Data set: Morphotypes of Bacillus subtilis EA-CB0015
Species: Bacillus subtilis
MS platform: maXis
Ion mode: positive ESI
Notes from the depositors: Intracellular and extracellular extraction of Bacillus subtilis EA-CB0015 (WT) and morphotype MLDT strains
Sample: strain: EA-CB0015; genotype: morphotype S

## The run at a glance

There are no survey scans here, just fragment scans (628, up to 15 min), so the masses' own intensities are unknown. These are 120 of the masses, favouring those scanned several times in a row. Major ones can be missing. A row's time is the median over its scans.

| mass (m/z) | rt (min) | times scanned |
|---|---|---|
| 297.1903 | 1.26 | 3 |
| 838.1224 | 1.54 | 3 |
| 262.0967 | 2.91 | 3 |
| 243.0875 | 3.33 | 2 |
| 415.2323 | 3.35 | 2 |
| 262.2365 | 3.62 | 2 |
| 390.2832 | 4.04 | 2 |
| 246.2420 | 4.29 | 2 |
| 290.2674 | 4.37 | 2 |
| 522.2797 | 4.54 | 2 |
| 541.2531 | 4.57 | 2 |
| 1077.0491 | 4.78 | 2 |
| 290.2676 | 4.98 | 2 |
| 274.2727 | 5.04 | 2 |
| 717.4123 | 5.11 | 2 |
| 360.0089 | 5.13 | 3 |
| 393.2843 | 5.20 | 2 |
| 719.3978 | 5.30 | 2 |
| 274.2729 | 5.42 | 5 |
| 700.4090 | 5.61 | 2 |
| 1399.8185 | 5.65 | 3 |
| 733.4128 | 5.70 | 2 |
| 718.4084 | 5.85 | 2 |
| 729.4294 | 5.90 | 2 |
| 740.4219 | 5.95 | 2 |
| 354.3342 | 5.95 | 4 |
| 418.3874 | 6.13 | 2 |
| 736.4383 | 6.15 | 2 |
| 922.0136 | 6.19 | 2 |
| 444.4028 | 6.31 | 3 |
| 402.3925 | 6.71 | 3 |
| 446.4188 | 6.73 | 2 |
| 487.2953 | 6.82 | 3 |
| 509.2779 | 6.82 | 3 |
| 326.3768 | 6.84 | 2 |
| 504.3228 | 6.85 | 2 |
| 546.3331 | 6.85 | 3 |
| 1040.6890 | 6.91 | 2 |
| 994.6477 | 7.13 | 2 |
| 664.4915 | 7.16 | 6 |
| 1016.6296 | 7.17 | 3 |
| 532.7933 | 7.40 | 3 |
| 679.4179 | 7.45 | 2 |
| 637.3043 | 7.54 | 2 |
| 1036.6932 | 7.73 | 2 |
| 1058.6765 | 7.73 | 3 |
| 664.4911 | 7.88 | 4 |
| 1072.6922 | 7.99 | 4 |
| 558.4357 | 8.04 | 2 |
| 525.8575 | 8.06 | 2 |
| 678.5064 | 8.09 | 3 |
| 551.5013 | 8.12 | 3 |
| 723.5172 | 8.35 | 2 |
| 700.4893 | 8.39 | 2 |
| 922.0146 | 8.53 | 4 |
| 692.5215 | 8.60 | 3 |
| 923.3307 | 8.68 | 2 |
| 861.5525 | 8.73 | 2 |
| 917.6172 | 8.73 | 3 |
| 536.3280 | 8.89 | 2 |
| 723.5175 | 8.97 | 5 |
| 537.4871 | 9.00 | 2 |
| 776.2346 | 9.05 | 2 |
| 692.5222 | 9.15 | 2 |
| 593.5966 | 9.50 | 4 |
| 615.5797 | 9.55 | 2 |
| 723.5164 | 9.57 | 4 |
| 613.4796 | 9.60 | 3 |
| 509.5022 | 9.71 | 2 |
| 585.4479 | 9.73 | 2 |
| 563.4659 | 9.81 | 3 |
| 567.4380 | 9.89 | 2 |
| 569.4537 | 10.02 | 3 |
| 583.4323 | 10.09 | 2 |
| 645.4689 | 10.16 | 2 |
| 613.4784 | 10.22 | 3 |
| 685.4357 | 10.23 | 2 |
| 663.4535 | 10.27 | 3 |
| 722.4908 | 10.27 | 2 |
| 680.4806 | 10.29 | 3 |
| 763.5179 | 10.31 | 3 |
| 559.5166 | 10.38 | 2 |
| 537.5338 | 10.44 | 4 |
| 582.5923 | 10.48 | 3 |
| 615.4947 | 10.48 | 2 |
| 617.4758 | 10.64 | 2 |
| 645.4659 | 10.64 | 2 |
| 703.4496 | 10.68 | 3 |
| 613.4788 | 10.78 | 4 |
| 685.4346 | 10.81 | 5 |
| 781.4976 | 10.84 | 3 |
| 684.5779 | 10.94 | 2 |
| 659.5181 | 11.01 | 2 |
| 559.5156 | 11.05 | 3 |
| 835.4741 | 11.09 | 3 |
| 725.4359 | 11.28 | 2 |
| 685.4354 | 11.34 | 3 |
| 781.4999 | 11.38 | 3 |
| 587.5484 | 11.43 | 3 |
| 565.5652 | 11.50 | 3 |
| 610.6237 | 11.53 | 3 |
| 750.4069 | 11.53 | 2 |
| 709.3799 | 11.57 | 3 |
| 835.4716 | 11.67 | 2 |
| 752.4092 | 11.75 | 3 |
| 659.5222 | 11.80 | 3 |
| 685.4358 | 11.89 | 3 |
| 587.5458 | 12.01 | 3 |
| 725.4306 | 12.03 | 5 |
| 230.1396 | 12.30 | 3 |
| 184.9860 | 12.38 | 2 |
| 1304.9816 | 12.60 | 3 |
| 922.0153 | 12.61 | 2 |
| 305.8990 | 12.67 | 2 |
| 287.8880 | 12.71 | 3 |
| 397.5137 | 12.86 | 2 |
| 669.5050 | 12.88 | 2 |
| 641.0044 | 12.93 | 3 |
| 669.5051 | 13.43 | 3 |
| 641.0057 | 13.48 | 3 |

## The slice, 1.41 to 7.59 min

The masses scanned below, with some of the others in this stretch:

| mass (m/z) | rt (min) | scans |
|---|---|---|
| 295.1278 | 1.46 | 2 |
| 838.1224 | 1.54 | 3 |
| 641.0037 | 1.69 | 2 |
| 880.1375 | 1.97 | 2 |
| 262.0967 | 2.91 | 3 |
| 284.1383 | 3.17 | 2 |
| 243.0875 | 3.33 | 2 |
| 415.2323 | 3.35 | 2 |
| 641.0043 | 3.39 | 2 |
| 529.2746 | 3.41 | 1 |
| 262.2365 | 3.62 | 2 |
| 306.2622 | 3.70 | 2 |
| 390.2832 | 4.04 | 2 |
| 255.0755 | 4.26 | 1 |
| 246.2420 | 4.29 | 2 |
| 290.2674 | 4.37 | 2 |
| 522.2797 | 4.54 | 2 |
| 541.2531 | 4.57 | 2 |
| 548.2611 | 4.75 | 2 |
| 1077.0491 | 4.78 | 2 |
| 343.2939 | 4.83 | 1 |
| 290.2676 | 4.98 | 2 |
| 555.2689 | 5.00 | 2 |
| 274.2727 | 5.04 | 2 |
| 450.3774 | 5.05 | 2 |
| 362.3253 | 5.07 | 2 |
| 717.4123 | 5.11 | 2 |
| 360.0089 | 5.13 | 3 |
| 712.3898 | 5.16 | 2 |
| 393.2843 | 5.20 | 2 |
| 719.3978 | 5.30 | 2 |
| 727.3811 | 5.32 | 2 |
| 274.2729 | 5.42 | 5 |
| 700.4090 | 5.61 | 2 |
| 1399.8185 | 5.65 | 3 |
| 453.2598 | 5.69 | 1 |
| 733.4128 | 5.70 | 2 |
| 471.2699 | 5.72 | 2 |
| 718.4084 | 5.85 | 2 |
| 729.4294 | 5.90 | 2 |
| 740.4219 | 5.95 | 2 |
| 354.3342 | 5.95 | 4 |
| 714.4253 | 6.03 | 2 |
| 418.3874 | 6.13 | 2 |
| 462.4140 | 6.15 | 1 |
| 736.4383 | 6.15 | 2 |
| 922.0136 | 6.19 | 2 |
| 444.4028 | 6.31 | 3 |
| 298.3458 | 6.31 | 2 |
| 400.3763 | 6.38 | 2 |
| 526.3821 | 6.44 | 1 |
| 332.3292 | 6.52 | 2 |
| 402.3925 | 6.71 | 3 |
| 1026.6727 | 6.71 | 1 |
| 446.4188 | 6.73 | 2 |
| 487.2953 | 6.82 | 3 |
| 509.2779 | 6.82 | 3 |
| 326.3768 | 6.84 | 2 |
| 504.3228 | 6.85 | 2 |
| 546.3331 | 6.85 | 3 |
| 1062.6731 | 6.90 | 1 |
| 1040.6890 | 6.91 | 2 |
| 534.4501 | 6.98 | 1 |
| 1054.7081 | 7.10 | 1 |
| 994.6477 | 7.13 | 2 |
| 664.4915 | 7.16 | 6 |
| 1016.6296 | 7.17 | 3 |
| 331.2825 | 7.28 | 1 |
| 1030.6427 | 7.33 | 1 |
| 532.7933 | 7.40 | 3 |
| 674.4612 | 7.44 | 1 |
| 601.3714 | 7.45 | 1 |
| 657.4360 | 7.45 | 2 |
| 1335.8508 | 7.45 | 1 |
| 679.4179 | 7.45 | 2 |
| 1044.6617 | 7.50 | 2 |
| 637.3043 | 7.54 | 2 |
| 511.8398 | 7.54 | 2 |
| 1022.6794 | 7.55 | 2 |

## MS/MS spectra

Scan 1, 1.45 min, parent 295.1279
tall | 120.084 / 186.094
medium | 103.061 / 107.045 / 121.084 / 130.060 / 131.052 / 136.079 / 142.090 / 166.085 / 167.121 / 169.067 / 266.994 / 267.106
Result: Tentative composition C14H19N2O5+. Some main peaks are unassigned, so the spectrum may be mixed.

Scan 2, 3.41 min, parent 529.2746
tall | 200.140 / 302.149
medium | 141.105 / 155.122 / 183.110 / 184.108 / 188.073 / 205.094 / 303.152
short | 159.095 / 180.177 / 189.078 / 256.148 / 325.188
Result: Likely formula C26H36N6O6 ([M+H]+, ion C26H37N6O6+). Confidence 0.96.
Possible structures for C26H36N6O6 [M+H]+ (probability): CCC(C)C(NC(=O)C(N)CC(N)=O)C(=O)N1CCCC1C(=O)NC(Cc1c[nH]c2ccccc12)C(=O)O (in silico) 0.14; CC(C)CC(NC(=O)C(N)CC(N)=O)C(=O)N1CCCC1C(=O)NC(Cc1c[nH]c2ccccc12)C(=O)O (in silico) 0.04; not listed 0.82
Annotated peaks: 183.110: C4H15N4O4+; 184.108: C8H14N3O2+; 200.140: C9H18N3O2+; 205.094: C6H13N4O4+

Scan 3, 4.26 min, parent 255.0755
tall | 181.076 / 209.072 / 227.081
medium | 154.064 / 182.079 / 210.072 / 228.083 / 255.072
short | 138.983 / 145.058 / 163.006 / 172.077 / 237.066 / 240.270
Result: Likely formula C14H10N2O3 ([M+H]+, ion C14H11N2O3+). Confidence 0.99.
Possible structures for C14H10N2O3 [M+H]+ (probability): 9H-Pyrido(3,4-b)indole-3-carboxylic acid, 1-acetyl-, CC(=O)c1nc(C(=O)O)cc2c1[nH]c1ccccc12 0.15; O=C(O)c1cc2c([nH]c3ccccc32)c(C=CO)n1 (in silico) 0.10; not listed 0.75
Annotated peaks: 181.076: C12H9N2+ loss of C2H2O3; 209.072: C13H9N2O+ loss of CH2O2; 227.081: C13H11N2O2+ loss of CO

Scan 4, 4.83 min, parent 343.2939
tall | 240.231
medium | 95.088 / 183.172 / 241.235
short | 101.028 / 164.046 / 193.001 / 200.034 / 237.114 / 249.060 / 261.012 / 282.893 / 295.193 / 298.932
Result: Tentative composition C19H39N2O3+. A better scan would help confirm this. Confidence 0.81.
Annotated peaks: 240.231: C15H30NO+

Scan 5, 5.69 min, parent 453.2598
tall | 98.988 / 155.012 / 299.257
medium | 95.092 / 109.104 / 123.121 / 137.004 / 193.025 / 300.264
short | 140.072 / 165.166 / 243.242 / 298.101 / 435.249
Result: Tentative composition C21H42O8P+. Another ion of the same compound would help confirm this. Confidence 0.57.
Annotated peaks: 299.257: C18H35O3+; 435.249: C21H40O7P+ loss of H2O

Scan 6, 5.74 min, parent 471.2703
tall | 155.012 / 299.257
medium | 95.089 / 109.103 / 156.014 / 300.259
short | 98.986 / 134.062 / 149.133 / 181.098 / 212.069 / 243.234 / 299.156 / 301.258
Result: [M+H]+ of LPG 15:0, C21H43O9P. Confidence 0.93.
Annotated peaks: 98.986: H4O4P+; 109.103: C8H13+; 149.133: C11H17+; 243.234: C15H31O2+; 299.257: C18H35O3+

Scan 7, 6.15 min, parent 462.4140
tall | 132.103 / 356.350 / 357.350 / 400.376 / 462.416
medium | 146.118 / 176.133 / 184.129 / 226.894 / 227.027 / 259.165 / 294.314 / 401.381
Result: Likely formula C26H55NO5 ([M+H]+, ion C26H56NO5+). Confidence 0.79.
Possible structures for C26H55NO5 [M+H]+ (probability): CCCCCCCCCCCCCCCCN(CCOCCO)CCOCCOCCO (in silico) 0.22; not listed 0.78
Annotated peaks: 132.103: C6H14NO2+; 146.118: C7H16NO2+; 356.350: C22H46NO2+; 400.376: C24H50NO3+ loss of C2H6O2; 462.416: C26H56NO5+ (precursor)

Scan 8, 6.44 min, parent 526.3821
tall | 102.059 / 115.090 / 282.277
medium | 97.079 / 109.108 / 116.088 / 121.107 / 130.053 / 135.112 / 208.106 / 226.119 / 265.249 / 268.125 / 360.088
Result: Tentative composition C28H52N3O6+. A better scan would help confirm this. Some main peaks are unassigned, so the spectrum may be mixed.

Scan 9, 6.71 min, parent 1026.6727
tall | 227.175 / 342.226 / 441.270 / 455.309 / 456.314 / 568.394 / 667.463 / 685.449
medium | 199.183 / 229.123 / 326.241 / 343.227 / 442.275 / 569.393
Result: Tentatively CC(C)CCCCCCCC(O)CC(=O)NC(CCC(=O)O)C(=O)NC(CC(C)C)C(=O)NC(CC(C)C)C(=O)NC(C(=O)NC(CC(=O)O)C(=O)NC(CC(C)C)C(=O)NC(CC(C)C)C(=O)O)C(C)C or a related isomer (C51H91N7O14, [M+H]+). Confidence 0.51.
Possible structures for C51H91N7O14 [M+H]+ (probability): CC(C)CCCCCCCC(O)CC(=O)NC(CCC(=O)O)C(=O)NC(CC(C)C)C(=O)NC(CC(C)C)C(=O)NC(C(=O)NC(CC(=O)O)C(=O)NC(CC(C)C)C(=O)NC(CC(C)C)C(=O)O)C(C)C 0.31; not listed 0.69
Annotated peaks: 199.183: C11H23N2O+; 227.175: C12H23N2O2+; 229.123: C15H17O2+; 326.241: C12H32N5O5+

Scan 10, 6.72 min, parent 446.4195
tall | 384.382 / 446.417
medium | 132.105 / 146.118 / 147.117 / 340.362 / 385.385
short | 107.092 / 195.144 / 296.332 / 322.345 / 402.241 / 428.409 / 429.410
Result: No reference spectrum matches. Candidate ion formulas, none certain: C26H56NO4+, score 0.63. Top candidate: [M+H]+ of C26H55NO4. Assuming C26H56NO4+: peaks explained: 384.382 C24H50NO2+, 296.332 C20H42N+, 147.117 C11H15+, 146.118 C7H16NO2+.

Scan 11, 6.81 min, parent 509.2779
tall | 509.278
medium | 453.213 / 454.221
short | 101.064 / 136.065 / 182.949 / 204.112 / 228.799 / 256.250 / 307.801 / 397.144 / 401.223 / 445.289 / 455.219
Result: Composition C29H43NaO4P+; not identified further. Another ion of the same compound would help confirm this.

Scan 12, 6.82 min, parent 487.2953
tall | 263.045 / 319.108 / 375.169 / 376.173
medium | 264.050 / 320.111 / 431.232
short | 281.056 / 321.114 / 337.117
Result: Tentatively CC(C)(C)c1cc2c(c(C(C)(C)C)c1)OP(=O)(O)Oc1c(cc(C(C)(C)C)cc1C(C)(C)C)C2 (C29H43O4P, [M+H]+). A better scan would help confirm this. Confidence 0.53.
Possible structures for C29H43O4P [M+H]+ (probability): CC(C)(C)c1cc2c(c(C(C)(C)C)c1)OP(=O)(O)Oc1c(cc(C(C)(C)C)cc1C(C)(C)C)C2 0.53; not listed 0.47
Annotated peaks: 263.045: C13H12O4P+; 319.108: C17H20O4P+; 431.232: C25H36O4P+ loss of C4H8

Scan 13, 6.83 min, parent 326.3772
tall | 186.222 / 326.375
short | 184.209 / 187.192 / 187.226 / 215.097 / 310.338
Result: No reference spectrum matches. Candidate ion formulas, none certain: C22H48N+, score 0.44.

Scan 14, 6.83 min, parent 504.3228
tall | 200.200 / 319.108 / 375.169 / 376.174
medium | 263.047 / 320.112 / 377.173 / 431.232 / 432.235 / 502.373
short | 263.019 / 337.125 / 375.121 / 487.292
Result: Comes out with scan 12, and the two masses fit one molecule, C29H43O4P, as [M+H]+ there and [M+NH4]+ here. So this ion is probably C29H47NO4P+.

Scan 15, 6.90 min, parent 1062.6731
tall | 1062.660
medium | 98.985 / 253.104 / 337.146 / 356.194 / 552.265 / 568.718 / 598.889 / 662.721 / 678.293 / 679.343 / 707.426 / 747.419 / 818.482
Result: Likely formula C52H93N7O14 ([M+Na]+, ion C52H93N7NaO14+). Confidence 0.87. Class: Carboxylic acids and derivatives. Another ion of the same compound would help confirm this.

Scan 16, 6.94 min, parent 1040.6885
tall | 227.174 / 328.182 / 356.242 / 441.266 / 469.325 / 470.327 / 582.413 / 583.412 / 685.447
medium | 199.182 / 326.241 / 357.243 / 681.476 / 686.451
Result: Comes out with scan 15, and together they fit one molecule, C52H93N7O14, as [M+Na]+ there and [M+H]+ here. Tentatively CC(C)CCCCCCCCC(O)CC(=O)NC(CCC(=O)O)C(=O)NC(CC(C)C)C(=O)NC(CC(C)C)C(=O)NC(C(=O)NC(CC(=O)O)C(=O)NC(CC(C)C)C(=O)NC(CC(C)C)C(=O)O)C(C)C or a related isomer (C52H93N7O14, [M+H]+). Confidence 0.51. Class: Carboxylic acids and derivatives.
Possible structures for C52H93N7O14 [M+H]+ (probability): CC(C)CCCCCCCCC(O)CC(=O)NC(CCC(=O)O)C(=O)NC(CC(C)C)C(=O)NC(CC(C)C)C(=O)NC(C(=O)NC(CC(=O)O)C(=O)NC(CC(C)C)C(=O)NC(CC(C)C)C(=O)O)C(C)C 0.10; Gageostatin A, CCC(C)CCCCCCCC(O)CC(=O)NC(CCC(=O)O)C(=O)NC(CC(C)C)C(=O)NC(CC(C)C)C(=O)NC(C(=O)NC(CC(=O)O)C(=O)NC(CC(C)C)C(=O)NC(CC(C)C)C(=O)O)C(C)C 0.08; CCCCCCCCCCCC(O)CC(=O)NC(CCC(=O)O)C(=O)NC(CC(C)C)C(=O)NC(CC(C)C)C(=O)NC(C(=O)NC(CC(=O)O)C(=O)NC(CC(C)C)C(=O)NC(CC(C)C)C(=O)O)C(C)C 0.07; not listed 0.75
Annotated peaks: 199.182: C11H23N2O+; 326.241: C12H32N5O5+

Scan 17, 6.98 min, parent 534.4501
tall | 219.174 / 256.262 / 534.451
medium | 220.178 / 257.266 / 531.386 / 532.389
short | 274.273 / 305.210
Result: Tentative composition C33H60NO4+. Confidence 0.52.
Possible structures for C33H59NO4 [M+H]+ (probability): CCCCCCCCCCCCN(CCO)CCOC(=O)CCc1cc(C(C)(C)C)c(O)c(C(C)(C)C)c1 (in silico) 0.13; not listed 0.87
Annotated peaks: 219.174: C15H23O+; 256.262: C16H34NO+; 274.273: C16H36NO2+; 534.451: C33H60NO4+ (precursor)

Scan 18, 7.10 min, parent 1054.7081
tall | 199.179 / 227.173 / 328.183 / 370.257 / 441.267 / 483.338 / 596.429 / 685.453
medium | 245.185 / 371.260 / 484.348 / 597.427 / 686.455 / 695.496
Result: Likely formula C53H95N7O14 ([M+H]+, ion C53H96N7O14+). Confidence 0.98. Class: Carboxylic acids and derivatives.
Possible structures for C53H95N7O14 [M+H]+ (probability): Gageostatin B, CCC(C)CC(C)CCCCCC(O)CC(=O)NC(CCC(=O)O)C(=O)NC(CC(C)C)C(=O)NC(CC(C)C)C(=O)NC(C(=O)NC(CC(=O)O)C(=O)NC(CC(C)C)C(=O)NC(CC(C)C)C(=O)O)C(C)C 0.10; CCC(C)CCCCCCCCC(O)CC(=O)NC(CCC(=O)O)C(=O)NC(CC(C)C)C(=O)NC(CC(C)C)C(=O)NC(C(=O)NC(CC(=O)O)C(=O)NC(CC(C)C)C(=O)NC(CC(C)C)C(=O)O)C(C)C 0.09; CC(C)CCCCCCCCCC(O)CC(=O)NC(CCC(=O)O)C(=O)NC(CC(C)C)C(=O)NC(CC(C)C)C(=O)NC(C(=O)NC(CC(=O)O)C(=O)NC(CC(C)C)C(=O)NC(CC(C)C)C(=O)O)C(C)C 0.08; not listed 0.73

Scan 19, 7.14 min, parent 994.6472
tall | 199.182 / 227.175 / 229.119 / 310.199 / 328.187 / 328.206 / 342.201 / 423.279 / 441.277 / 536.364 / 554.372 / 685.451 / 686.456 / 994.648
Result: Tentatively Lipopeptide NO, CC(C)CCCCCCC1CC(=O)NC(CCC(=O)O)C(=O)NC(CC(C)C)C(=O)NC(CC(C)C)C(=O)NC(C(C)C)C(=O)NC(CC(=O)O)C(=O)NC(CC(C)C)C(=O)NC(CC(C)C)C(=O)O1 or a related isomer (C50H87N7O13, [M+H]+). Confidence 0.52. Class: Peptidomimetics.
Possible structures for C50H87N7O13 [M+H]+ (probability): Lipopeptide NO, CC(C)CCCCCCC1CC(=O)NC(CCC(=O)O)C(=O)NC(CC(C)C)C(=O)NC(CC(C)C)C(=O)NC(C(C)C)C(=O)NC(CC(=O)O)C(=O)NC(CC(C)C)C(=O)NC(CC(C)C)C(=O)O1 0.07; CCCCCCCCCC1CC(=O)NC(CCC(=O)O)C(=O)NC(CC(C)C)C(=O)NC(CC(C)C)C(=O)NC(C(C)C)C(=O)NC(CC(=O)O)C(=O)NC(CC(C)C)C(=O)NC(CC(C)C)C(=O)O1 0.03; not listed 0.90
Annotated peaks: 199.182: C11H23N2O+; 994.648: C50H88N7O13+ (precursor)

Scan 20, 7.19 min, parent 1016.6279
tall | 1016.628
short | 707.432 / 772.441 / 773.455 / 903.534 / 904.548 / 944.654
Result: Appears at about the same time as scan 19, and together they fit one molecule, C50H87N7O13, as [M+H]+ there and [M+Na]+ here. Tentatively Lipopeptide NO, CC(C)CCCCCCC1CC(=O)NC(CCC(=O)O)C(=O)NC(CC(C)C)C(=O)NC(CC(C)C)C(=O)NC(C(C)C)C(=O)NC(CC(=O)O)C(=O)NC(CC(C)C)C(=O)NC(CC(C)C)C(=O)O1 or a related isomer (C50H87N7O13, [M+Na]+). Confidence 0.51. Class: Peptidomimetics. Another ion of the same compound would help confirm this.

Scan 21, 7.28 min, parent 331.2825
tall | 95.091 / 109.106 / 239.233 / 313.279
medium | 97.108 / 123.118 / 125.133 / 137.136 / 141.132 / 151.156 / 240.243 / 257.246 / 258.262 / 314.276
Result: Tentative composition C19H39O4+. Some main peaks are unassigned, so the spectrum may be mixed.

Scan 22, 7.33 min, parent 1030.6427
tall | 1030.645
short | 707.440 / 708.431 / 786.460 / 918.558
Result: Likely formula C51H89N7O13 ([M+Na]+, ion C51H89N7NaO13+). A better scan would help confirm this. Confidence 0.71.
Possible structures for C51H89N7O13 [M+Na]+ (probability): Surfactin A, CC(C)CCCCCCCC1CC(=O)NC(CCC(=O)O)C(=O)NC(CC(C)C)C(=O)NC(CC(C)C)C(=O)NC(C(C)C)C(=O)NC(CC(=O)O)C(=O)NC(CC(C)C)C(=O)NC(CC(C)C)C(=O)O1 0.12; CCC(C)CCCCCCC1CC(=O)NC(CCC(=O)O)C(=O)NC(CC(C)C)C(=O)NC(CC(C)C)C(=O)NC(C(C)C)C(=O)NC(CC(=O)O)C(=O)NC(CC(C)C)C(=O)NC(CC(C)C)C(=O)O1 0.03; not listed 0.85

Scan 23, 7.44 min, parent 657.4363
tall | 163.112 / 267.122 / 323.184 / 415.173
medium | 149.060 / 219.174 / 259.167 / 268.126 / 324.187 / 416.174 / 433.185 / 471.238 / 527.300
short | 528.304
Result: Tentatively CC(C)(C)c1cc(CCC(=O)OCC(CO)(CO)COC(=O)CCc2cc(C(C)(C)C)c(O)c(C(C)(C)C)c2)cc(C(C)(C)C)c1O (C39H60O8, [M+H]+). Confidence 0.65. Class: Benzene and substituted derivatives.
Possible structures for C39H60O8 [M+H]+ (probability): CC(C)(C)c1cc(CCC(=O)OCC(CO)(CO)COC(=O)CCc2cc(C(C)(C)C)c(O)c(C(C)(C)C)c2)cc(C(C)(C)C)c1O 0.65; CC(C)(C)c1cc(CCC(=O)OCC(C)(COC(=O)CCc2cc(C(C)(C)C)c(O)c(C(C)(C)C)c2)C(O)O)cc(C(C)(C)C)c1O 0.07; not listed 0.28
Annotated peaks: 149.060: C9H9O2+; 163.112: C11H15O+; 219.174: C15H23O+; 267.122: C14H19O5+; 323.184: C18H27O5+; 415.173: C23H27O7+; 433.185: C23H29O8+; 471.238: C27H35O7+; 527.300: C31H43O7+

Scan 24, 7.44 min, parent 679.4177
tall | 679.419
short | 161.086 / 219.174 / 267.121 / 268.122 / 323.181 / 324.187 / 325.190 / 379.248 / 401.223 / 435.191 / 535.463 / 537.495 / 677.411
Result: Elutes with scan 23, and the two masses fit one molecule, C39H60O8, as [M+H]+ there and [M+Na]+ here. So this ion is probably C39H60NaO8+.
Possible structures for C39H60O8 [M+Na]+ (probability): CC(C)(C)c1cc(CCC(=O)OCC(CO)(CO)COC(=O)CCc2cc(C(C)(C)C)c(O)c(C(C)(C)C)c2)cc(C(C)(C)C)c1O 0.44; not listed 0.56

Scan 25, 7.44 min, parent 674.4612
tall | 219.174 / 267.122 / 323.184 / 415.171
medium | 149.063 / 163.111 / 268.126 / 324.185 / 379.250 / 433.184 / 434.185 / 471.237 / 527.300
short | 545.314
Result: Comes out with scan 23, and the two masses fit one molecule, C39H60O8, as [M+H]+ there and [M+NH4]+ here. Likely CC(C)(C)c1cc(CCC(=O)OCC(CO)(CO)COC(=O)CCc2cc(C(C)(C)C)c(O)c(C(C)(C)C)c2)cc(C(C)(C)C)c1O (C39H60O8, [M+NH4]+). Confidence 0.74.
Possible structures for C39H60O8 [M+NH4]+ (probability): CC(C)(C)c1cc(CCC(=O)OCC(CO)(CO)COC(=O)CCc2cc(C(C)(C)C)c(O)c(C(C)(C)C)c2)cc(C(C)(C)C)c1O 0.74; not listed 0.26
Annotated peaks: 163.111: C11H15O+; 219.174: C15H23O+ from *Cc1cc(C(C)(C)C)c(O)c(C(C)(C)C)c1; 267.122: C14H19O5+; 323.184: C18H27O5+; 379.250: C22H35O5+; 433.184: C23H29O8+; 545.314: C31H45O8+

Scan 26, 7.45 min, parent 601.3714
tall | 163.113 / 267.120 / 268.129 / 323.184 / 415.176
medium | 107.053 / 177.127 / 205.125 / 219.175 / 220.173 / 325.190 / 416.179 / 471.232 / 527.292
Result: Likely formula C35H52O8 ([M+H]+, ion C35H53O8+). Confidence 0.76. Class: Benzene and substituted derivatives.
Possible structures for C35H52O8 [M+H]+ (probability): CC(C)(C)c1cc(CCC(=O)OCC(CO)(CO)COC(=O)CCc2cc(C(C)(C)C)c(O)c(C(C)(C)C)c2)ccc1O (in silico) 0.12; not listed 0.88
Annotated peaks: 163.113: C11H15O+; 177.127: C12H17O+; 219.175: C15H23O+; 267.120: C21H15+; 323.184: C18H27O5+; 415.176: C23H27O7+

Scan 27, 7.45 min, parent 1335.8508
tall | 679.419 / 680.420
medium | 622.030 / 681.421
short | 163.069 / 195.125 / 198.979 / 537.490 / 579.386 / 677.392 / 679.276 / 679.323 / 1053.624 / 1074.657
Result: Appears at about the same time as scan 25, and together they fit one molecule, C39H60O8, as [M+NH4]+ there and [2M+Na]+ here. The ion is then C78H120NaO16+.

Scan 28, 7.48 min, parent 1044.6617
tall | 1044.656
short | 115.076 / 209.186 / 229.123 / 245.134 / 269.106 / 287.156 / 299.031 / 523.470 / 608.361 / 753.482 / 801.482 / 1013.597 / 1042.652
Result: Tentative composition C52H91N7NaO13+. Confidence 0.87. Class: Peptidomimetics. A better scan would help confirm this.
Annotated peaks: 115.076: C6H11O2+; 229.123: C15H17O2+

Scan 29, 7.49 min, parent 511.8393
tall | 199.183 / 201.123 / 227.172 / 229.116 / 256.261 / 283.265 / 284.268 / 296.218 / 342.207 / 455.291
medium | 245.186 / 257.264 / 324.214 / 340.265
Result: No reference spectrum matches. Formula: undetermined.

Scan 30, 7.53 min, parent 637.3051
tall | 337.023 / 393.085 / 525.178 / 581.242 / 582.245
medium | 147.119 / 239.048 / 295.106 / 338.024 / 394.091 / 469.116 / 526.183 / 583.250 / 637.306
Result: Tentative composition C33H51O8P2+. Confidence 0.58.
Possible structures for C33H50O8P2 [M+H]+ (probability): CC(C)(C)c1ccc(OP2(=O)OCC3(CO2)COP(=O)(Oc2ccc(C(C)(C)C)cc2C(C)(C)C)OC3)c(C(C)(C)C)c1 0.47; not listed 0.53
Annotated peaks: 239.048: C11H12O4P+; 295.106: C8H25O7P2+; 393.085: C15H23O8P2+; 469.116: C21H27O8P2+; 525.178: C25H35O8P2+; 581.242: C29H43O8P2+ loss of C4H8; 637.306: C33H51O8P2+ (precursor)

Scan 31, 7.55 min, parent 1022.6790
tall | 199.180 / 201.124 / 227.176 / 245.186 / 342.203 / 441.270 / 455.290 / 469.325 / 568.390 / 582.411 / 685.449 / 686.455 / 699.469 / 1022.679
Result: Surfactin B, CC(C)CCCCCCCCC1CC(=O)NC(CCC(=O)O)C(=O)NC(CC(C)C)C(=O)NC(CC(C)C)C(=O)NC(C(C)C)C(=O)NC(CC(=O)O)C(=O)NC(CC(C)C)C(=O)NC(CC(C)C)C(=O)O1 or a close isomer (C52H91N7O13, [M+H]+). Confidence 0.90. Class: Peptidomimetics.
Possible structures for C52H91N7O13 [M+H]+ (probability): Surfactin B, CC(C)CCCCCCCCC1CC(=O)NC(CCC(=O)O)C(=O)NC(CC(C)C)C(=O)NC(CC(C)C)C(=O)NC(C(C)C)C(=O)NC(CC(=O)O)C(=O)NC(CC(C)C)C(=O)NC(CC(C)C)C(=O)O1 0.09; CCC(C)C1NC(=O)C(CC(C)C)NC(=O)C(CC(=O)O)NC(=O)C(C(C)C)NC(=O)C(CC(C)C)NC(=O)C(CC(C)C)NC(=O)C(CCC(=O)O)NC(=O)CC(CCCCCCCCC(C)C)OC1=O 0.07; CCC(C)CCCCCCCC1CC(=O)NC(CCC(=O)O)C(=O)NC(CC(C)C)C(=O)NC(CC(C)C)C(=O)NC(C(C)C)C(=O)NC(CC(=O)O)C(=O)NC(CC(C)C)C(=O)NC(CC(C)C)C(=O)O1 0.05; not listed 0.79
Annotated peaks: 199.180: C11H23N2O+; 201.124: C9H17N2O3+; 227.176: C12H23N2O2+; 245.186: C12H25N2O3+; 1022.679: C52H92N7O13+ (precursor)

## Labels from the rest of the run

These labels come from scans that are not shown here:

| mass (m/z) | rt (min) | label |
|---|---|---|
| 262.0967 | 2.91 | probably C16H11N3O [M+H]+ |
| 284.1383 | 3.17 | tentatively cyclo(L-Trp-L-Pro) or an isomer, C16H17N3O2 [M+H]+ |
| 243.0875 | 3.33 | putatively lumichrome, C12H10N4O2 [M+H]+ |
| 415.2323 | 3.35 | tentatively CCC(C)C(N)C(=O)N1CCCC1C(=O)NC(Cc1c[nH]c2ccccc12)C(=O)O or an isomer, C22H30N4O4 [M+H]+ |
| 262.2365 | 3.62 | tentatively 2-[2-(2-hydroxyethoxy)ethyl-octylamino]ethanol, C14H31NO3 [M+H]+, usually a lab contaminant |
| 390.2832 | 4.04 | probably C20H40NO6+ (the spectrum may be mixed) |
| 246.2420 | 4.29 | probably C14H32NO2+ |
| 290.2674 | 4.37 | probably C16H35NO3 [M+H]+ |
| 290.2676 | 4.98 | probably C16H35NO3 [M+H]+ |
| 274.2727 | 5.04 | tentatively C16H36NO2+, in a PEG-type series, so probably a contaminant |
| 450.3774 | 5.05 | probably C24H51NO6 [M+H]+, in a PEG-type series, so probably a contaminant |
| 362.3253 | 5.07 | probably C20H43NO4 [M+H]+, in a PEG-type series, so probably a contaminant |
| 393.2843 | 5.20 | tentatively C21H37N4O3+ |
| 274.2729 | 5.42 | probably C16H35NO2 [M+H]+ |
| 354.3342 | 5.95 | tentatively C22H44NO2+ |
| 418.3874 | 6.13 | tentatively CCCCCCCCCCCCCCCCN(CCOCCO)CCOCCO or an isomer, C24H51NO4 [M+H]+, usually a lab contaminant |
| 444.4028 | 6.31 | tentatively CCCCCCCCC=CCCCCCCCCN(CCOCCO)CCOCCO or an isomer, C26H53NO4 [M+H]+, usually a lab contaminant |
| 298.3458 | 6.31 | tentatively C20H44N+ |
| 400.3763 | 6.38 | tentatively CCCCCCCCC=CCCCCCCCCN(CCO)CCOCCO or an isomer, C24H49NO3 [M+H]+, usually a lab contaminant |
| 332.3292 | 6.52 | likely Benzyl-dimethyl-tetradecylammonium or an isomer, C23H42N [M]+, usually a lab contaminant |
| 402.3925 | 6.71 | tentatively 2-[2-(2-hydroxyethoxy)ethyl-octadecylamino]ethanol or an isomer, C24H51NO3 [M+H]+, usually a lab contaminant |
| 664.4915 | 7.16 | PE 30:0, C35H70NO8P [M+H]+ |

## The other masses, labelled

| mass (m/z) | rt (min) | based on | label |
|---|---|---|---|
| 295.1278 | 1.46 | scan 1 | tentatively C14H19N2O5+ (the spectrum may be mixed) |
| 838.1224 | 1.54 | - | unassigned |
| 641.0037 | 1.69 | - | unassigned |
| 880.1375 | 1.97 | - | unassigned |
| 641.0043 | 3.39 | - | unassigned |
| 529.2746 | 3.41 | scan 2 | probably C26H36N6O6 [M+H]+ |
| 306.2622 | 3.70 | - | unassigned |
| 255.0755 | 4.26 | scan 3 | probably C14H10N2O3 [M+H]+ |
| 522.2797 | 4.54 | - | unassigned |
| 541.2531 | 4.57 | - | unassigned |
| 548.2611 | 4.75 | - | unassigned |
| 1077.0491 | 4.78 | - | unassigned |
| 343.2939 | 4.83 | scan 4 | tentatively C19H39N2O3+ |
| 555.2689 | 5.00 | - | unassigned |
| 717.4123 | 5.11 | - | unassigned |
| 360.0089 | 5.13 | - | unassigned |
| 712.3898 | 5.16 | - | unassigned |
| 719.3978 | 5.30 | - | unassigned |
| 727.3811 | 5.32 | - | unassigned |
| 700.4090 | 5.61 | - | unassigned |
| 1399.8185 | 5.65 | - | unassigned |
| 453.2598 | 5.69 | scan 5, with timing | probably [M+H-H2O]+ of the molecule that gives 471.2699 (LPG 15:0) |
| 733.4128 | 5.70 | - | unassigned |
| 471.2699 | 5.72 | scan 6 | LPG 15:0, C21H43O9P [M+H]+ |
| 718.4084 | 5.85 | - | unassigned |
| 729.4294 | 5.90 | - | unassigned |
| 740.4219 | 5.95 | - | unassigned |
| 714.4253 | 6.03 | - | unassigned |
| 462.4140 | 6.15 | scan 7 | probably C26H55NO5 [M+H]+ |
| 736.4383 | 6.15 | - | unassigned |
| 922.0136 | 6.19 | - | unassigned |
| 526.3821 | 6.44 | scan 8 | tentatively C28H52N3O6+ (the spectrum may be mixed) |
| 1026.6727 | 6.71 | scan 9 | tentatively CC(C)CCCCCCCC(O)CC(=O)NC(CCC(=O)O)C(=O)NC(CC(C)C)C(=O)NC(CC(C)C)C(=O)NC(C(=O)NC(CC(=O)O)C(=O)NC(CC(C)C)C(=O)NC(CC(C)C)C(=O)O)C(C)C or an isomer, C51H91N7O14 [M+H]+ |
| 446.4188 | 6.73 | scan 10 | unassigned |
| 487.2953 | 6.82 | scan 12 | tentatively CC(C)(C)c1cc2c(c(C(C)(C)C)c1)OP(=O)(O)Oc1c(cc(C(C)(C)C)cc1C(C)(C)C)C2, C29H43O4P [M+H]+, usually a lab contaminant |
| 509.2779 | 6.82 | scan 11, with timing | probably [M+Na]+ of the molecule that gives 487.2953 (C29H43O4P), usually a lab contaminant |
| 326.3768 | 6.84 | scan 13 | unassigned |
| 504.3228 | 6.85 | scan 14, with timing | probably [M+NH4]+ of the molecule that gives 487.2953 (C29H43O4P), usually a lab contaminant |
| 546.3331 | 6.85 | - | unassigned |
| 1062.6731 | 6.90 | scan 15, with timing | probably [M+Na]+ of the molecule that gives 1040.6890 (C52H93N7O14) |
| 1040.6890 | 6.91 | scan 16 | tentatively CC(C)CCCCCCCCC(O)CC(=O)NC(CCC(=O)O)C(=O)NC(CC(C)C)C(=O)NC(CC(C)C)C(=O)NC(C(=O)NC(CC(=O)O)C(=O)NC(CC(C)C)C(=O)NC(CC(C)C)C(=O)O)C(C)C or an isomer, C52H93N7O14 [M+H]+ |
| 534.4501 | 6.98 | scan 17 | tentatively C33H60NO4+ |
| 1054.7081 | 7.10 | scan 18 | probably C53H95N7O14 [M+H]+ |
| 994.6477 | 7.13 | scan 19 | tentatively Lipopeptide NO or an isomer, C50H87N7O13 [M+H]+ |
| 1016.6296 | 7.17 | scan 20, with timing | probably [M+Na]+ of the molecule that gives 994.6477 (tentatively Lipopeptide NO or an isomer) |
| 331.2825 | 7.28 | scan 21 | tentatively C19H39O4+ (the spectrum may be mixed) |
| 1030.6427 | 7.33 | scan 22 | probably C51H89N7O13 [M+Na]+ |
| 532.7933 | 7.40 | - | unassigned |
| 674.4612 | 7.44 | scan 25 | likely CC(C)(C)c1cc(CCC(=O)OCC(CO)(CO)COC(=O)CCc2cc(C(C)(C)C)c(O)c(C(C)(C)C)c2)cc(C(C)(C)C)c1O, C39H60O8 [M+NH4]+, usually a lab contaminant |
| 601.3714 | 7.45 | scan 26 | probably C35H52O8 [M+H]+ |
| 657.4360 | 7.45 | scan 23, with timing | probably [M+H]+ of the molecule that gives 674.4612 (C39H60O8), usually a lab contaminant |
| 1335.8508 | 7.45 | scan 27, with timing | probably [2M+Na]+ of the molecule that gives 674.4612 (C39H60O8), usually a lab contaminant |
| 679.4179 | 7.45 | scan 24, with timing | probably [M+Na]+ of the molecule that gives 674.4612 (C39H60O8), usually a lab contaminant |
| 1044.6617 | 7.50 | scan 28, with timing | probably [M+Na]+ of the molecule that gives 1022.6794 (Surfactin B or an isomer) |
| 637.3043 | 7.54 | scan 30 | tentatively C33H51O8P2+ |
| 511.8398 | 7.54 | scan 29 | unassigned |
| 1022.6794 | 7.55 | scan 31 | Surfactin B or an isomer, C52H91N7O13 [M+H]+ |

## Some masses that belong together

- At 5.72 min, 2 masses probably come from one molecule, LPG 15:0 (C21H43O9P): 471.2699 [M+H]+ and 453.2598 [M+H-H2O]+.
- At 6.82 min, 3 masses probably come from one molecule, tentatively CC(C)(C)c1cc2c(c(C(C)(C)C)c1)OP(=O)(O)Oc1c(cc(C(C)(C)C)cc1C(C)(C)C)C2 (C29H43O4P), usually a lab contaminant: 487.2953 [M+H]+, 509.2779 [M+Na]+ and 504.3228 [M+NH4]+.
- At 6.91 min, 2 masses probably come from one molecule, tentatively CC(C)CCCCCCCCC(O)CC(=O)NC(CCC(=O)O)C(=O)NC(CC(C)C)C(=O)NC(CC(C)C)C(=O)NC(C(=O)NC(CC(=O)O)C(=O)NC(CC(C)C)C(=O)NC(CC(C)C)C(=O)O)C(C)C or an isomer (C52H93N7O14): 1040.6890 [M+H]+ and 1062.6731 [M+Na]+.
- At 7.13 min, 2 masses probably come from one molecule, tentatively Lipopeptide NO or an isomer (C50H87N7O13): 994.6477 [M+H]+ and 1016.6296 [M+Na]+.
- At 7.44 min, 4 masses probably come from one molecule, likely CC(C)(C)c1cc(CCC(=O)OCC(CO)(CO)COC(=O)CCc2cc(C(C)(C)C)c(O)c(C(C)(C)C)c2)cc(C(C)(C)C)c1O (C39H60O8), usually a lab contaminant: 674.4612 [M+NH4]+, 657.4360 [M+H]+, 679.4179 [M+Na]+ and 1335.8508 [2M+Na]+.
- At 7.55 min, 2 masses probably come from one molecule, Surfactin B or an isomer (C52H91N7O13): 1022.6794 [M+H]+ and 1044.6617 [M+Na]+.